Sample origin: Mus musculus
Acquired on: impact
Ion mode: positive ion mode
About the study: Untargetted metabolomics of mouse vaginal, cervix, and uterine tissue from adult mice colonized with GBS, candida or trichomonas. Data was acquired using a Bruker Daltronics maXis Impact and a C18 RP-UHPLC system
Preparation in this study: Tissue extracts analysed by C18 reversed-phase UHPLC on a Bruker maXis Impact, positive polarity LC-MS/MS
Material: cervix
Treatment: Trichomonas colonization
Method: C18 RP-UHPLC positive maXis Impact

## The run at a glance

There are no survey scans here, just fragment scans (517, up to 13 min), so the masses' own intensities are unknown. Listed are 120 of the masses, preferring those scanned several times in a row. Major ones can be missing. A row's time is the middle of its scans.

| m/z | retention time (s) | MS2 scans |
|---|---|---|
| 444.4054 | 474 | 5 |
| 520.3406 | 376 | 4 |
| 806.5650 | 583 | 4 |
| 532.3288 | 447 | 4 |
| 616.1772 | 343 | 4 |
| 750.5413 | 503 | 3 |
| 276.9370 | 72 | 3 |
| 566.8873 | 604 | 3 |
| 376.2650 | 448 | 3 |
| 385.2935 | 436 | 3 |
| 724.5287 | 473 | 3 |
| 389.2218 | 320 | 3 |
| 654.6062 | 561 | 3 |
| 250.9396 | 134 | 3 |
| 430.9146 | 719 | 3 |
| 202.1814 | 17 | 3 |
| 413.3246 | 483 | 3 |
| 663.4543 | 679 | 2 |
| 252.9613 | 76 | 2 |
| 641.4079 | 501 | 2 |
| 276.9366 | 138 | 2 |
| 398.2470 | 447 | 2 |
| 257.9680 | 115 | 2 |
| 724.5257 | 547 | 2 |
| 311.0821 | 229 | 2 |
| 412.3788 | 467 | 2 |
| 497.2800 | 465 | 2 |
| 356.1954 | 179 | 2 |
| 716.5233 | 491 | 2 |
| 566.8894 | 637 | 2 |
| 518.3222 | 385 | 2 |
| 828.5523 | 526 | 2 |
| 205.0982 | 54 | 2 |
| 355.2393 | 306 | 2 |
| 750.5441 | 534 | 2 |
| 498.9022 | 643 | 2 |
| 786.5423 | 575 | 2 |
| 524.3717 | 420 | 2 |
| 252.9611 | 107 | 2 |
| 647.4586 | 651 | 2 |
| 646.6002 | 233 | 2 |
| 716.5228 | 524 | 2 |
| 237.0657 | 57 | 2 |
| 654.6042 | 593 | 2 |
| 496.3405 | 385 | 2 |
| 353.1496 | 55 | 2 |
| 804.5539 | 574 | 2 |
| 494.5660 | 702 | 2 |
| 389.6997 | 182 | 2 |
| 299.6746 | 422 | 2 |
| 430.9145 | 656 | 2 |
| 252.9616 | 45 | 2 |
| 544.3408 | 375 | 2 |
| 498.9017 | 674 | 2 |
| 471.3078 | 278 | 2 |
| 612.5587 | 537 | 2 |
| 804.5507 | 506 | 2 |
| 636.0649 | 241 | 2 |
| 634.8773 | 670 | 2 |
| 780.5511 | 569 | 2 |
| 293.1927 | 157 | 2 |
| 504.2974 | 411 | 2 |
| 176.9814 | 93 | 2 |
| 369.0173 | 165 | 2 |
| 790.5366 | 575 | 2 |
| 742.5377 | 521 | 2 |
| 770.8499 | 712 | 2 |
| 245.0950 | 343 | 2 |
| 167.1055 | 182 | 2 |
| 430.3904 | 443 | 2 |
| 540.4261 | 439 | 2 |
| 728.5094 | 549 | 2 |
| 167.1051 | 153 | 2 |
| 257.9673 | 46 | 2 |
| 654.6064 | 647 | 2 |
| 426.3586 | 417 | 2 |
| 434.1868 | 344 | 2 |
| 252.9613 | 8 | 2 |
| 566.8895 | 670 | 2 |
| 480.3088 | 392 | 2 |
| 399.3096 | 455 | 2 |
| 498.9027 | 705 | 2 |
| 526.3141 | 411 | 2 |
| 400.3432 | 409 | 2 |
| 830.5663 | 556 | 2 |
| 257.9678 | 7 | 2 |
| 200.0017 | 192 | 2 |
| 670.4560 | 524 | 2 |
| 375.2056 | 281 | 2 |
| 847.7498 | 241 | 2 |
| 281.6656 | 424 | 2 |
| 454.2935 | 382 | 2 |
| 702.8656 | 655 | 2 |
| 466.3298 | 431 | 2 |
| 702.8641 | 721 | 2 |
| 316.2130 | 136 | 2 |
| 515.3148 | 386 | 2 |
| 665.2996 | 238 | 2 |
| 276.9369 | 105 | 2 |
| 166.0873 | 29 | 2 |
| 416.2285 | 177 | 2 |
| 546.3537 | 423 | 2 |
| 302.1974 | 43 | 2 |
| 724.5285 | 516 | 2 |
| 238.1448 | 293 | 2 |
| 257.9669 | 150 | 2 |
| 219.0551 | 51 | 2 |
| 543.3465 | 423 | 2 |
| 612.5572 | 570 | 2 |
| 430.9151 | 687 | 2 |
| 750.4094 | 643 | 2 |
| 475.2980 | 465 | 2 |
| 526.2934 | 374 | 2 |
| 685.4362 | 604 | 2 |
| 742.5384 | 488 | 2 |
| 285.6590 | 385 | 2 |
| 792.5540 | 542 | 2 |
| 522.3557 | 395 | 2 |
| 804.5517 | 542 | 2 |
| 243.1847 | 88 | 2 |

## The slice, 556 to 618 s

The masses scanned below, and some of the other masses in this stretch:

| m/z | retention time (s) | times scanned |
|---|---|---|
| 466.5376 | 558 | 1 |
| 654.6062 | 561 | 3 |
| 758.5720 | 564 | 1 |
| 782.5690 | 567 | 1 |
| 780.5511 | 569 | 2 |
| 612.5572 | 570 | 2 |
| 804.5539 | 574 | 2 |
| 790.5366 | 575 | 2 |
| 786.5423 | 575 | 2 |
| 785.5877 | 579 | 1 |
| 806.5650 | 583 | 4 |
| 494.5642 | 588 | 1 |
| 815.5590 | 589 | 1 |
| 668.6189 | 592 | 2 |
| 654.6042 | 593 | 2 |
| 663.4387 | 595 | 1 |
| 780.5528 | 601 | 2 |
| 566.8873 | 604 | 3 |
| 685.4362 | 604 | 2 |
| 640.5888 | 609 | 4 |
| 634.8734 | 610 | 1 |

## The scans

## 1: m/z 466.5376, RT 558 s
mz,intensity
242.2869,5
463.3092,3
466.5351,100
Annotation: Best ion formula, uncertain: C32H68N+. This scan alone may not settle the call.

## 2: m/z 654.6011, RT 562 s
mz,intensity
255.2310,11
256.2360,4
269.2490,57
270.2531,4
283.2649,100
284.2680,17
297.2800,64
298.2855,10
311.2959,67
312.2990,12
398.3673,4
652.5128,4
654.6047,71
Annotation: Best ion formula, uncertain: C40H80NO5+.
Assigned peaks: 269.2490: C17H33O2+; 283.2649: C18H35O2+; 297.2800: C19H37O2+; 311.2959: C20H39O2+; 654.6047: C40H80NO5+ precursor

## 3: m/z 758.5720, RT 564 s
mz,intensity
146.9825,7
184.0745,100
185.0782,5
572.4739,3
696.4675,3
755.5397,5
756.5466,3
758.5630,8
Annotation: Best ion formula, uncertain: C42H81NO8P+. Another ion of the same compound would help confirm this. Estimated probability 0.65.
Assigned peaks: 184.0745: C5H15NO4P+

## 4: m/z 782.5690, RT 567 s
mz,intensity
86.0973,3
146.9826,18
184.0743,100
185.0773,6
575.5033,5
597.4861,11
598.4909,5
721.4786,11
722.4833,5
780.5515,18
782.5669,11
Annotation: Best ion formula, uncertain: C44H81NO8P+. Estimated probability 0.70. Likely class: Glycerophospholipids.
Assigned peaks: 184.0743: C5H15NO4P+; 597.4861: C32H70O7P+; 782.5669: C44H81NO8P+ precursor

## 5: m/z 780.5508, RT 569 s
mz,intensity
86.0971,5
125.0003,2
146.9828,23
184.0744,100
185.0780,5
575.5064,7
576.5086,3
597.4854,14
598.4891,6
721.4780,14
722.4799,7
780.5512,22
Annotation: Best ion formula, uncertain: C42H80NNaO8P+. Estimated probability 0.62. Likely class: Glycerophospholipids.
Assigned peaks: 86.0971: C5H12N+; 146.9828: C2H5NaO4P+; 575.5064: C37H67O4+; 721.4780: C39H71NaO8P+ (loss of C3H9N); 780.5512: C42H80NNaO8P+ precursor

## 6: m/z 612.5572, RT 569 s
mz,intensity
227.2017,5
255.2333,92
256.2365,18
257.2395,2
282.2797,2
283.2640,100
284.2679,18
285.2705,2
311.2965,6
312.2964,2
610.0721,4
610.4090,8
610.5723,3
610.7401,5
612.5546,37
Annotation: C37H74NO5+; most likely C37H74NO5 as [M]+. No structure assigned. This scan alone may not settle the call. Estimated probability 0.81.
Assigned peaks: 227.2017: C14H27O2+; 255.2333: C16H31O2+; 283.2640: C18H35O2+; 311.2965: C20H39O2+; 612.5546: C37H74NO5+ precursor
Possible structures for C37H74NO5 [M]+ (probability): 0.15 CCCCCCCCCCCCCCCC(=O)OCC[N+](C)(CCO)CCOC(=O)CCCCCCCCCCCCC (in silico); 0.85 not listed

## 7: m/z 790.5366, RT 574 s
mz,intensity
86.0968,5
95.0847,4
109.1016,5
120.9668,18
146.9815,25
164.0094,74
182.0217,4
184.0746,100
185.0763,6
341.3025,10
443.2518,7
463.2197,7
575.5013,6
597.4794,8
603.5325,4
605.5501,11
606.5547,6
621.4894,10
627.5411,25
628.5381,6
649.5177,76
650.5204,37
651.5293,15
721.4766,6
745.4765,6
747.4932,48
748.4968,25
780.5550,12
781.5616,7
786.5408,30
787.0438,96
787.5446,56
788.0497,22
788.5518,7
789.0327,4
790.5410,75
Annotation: Best ion formula, uncertain: C45H77NO8P+. This scan alone may not settle the call.

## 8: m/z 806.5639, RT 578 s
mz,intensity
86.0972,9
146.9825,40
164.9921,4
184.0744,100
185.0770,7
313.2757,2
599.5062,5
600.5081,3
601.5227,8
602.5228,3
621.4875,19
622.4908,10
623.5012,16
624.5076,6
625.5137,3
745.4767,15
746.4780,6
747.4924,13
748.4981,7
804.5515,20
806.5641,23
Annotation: Best ion formula, uncertain: C44H82NNaO8P+. This scan alone may not settle the call. Estimated probability 0.66.
Assigned peaks: 86.0972: C5H12N+; 146.9825: C2H5NaO4P+; 164.9921: C2H7NaO5P+; 599.5062: C39H67O4+; 601.5227: C39H69O4+; 806.5641: C44H82NNaO8P+ precursor

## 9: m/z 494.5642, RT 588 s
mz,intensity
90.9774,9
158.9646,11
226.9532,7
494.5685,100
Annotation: Reads as inorganic or metal-containing ion. This scan alone may not settle the call. Estimated probability 0.74.

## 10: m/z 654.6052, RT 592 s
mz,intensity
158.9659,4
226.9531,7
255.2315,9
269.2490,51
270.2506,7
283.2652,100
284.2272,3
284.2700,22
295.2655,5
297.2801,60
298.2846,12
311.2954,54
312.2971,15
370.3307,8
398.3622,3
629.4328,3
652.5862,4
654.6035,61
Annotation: Best ion formula, uncertain: C40H80NO5+.
Assigned peaks: 269.2490: C17H33O2+; 283.2652: C18H35O2+; 295.2655: C19H35O2+; 297.2801: C19H37O2+; 311.2954: C20H39O2+; 654.6035: C40H80NO5+ precursor

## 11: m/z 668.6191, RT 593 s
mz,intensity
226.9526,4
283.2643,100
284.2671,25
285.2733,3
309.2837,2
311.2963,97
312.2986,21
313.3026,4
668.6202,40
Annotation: Ranked ion formulas (unconfirmed): C41H82NO5+, score 0.77. Under C41H82NO5+: fragments: 311.2963 C20H39O2+, 283.2643 C18H35O2+.

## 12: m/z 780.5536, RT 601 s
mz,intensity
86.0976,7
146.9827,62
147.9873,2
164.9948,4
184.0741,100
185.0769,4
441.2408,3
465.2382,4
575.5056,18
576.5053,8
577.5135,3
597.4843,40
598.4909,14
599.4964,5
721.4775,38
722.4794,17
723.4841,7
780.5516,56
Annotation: Best ion formula, uncertain: C42H80NNaO8P+. Estimated probability 0.62. Likely class: Glycerophospholipids.
Assigned peaks: 86.0976: C5H12N+; 146.9827: C2H5NaO4P+; 780.5516: C42H80NNaO8P+ precursor

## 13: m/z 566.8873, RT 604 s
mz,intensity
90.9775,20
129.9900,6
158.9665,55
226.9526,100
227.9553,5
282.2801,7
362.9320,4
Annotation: Reads as salt cluster ion. Estimated probability 0.80.

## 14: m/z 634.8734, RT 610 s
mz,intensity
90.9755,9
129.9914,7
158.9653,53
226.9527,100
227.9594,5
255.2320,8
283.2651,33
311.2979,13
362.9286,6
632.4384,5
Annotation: Reads as salt cluster ion. Estimated probability 0.80.

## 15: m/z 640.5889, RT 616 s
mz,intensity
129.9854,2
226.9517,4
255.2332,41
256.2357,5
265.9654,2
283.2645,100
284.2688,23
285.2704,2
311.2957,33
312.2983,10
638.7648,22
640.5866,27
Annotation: Best ion formula, uncertain: C39H78NO5+.
Assigned peaks: 255.2332: C16H31O2+; 283.2645: C18H35O2+; 311.2957: C20H39O2+; 640.5866: C39H78NO5+ precursor

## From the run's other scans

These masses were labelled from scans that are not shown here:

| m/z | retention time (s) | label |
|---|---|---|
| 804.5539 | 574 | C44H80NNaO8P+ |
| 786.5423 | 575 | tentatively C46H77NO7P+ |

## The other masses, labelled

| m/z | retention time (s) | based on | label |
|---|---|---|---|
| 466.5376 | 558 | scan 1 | tentatively C32H68N+ |
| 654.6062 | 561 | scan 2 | tentatively C40H80NO5+ |
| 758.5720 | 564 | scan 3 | tentatively C42H81NO8P+ |
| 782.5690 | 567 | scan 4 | tentatively C44H81NO8P+ |
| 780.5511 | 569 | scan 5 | tentatively C42H80NNaO8P+ |
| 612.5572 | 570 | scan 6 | probably C37H74NO5 [M]+ |
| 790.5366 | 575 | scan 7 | tentatively C45H77NO8P+ |
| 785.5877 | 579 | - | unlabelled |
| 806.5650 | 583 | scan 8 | tentatively C44H82NNaO8P+ |
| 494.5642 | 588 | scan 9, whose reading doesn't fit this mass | unlabelled |
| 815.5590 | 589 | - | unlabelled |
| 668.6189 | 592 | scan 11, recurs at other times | unlabelled (perhaps background, or a peak's tail) |
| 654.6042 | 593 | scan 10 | tentatively C40H80NO5+ |
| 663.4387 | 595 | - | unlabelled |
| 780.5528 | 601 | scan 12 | tentatively C42H80NNaO8P+ |
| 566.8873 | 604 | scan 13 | probably a salt cluster ion |
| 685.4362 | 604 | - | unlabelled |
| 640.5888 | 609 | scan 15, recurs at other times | tentatively C39H78NO5+ (perhaps background, or a peak's tail) |
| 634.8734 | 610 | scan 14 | probably a salt cluster ion |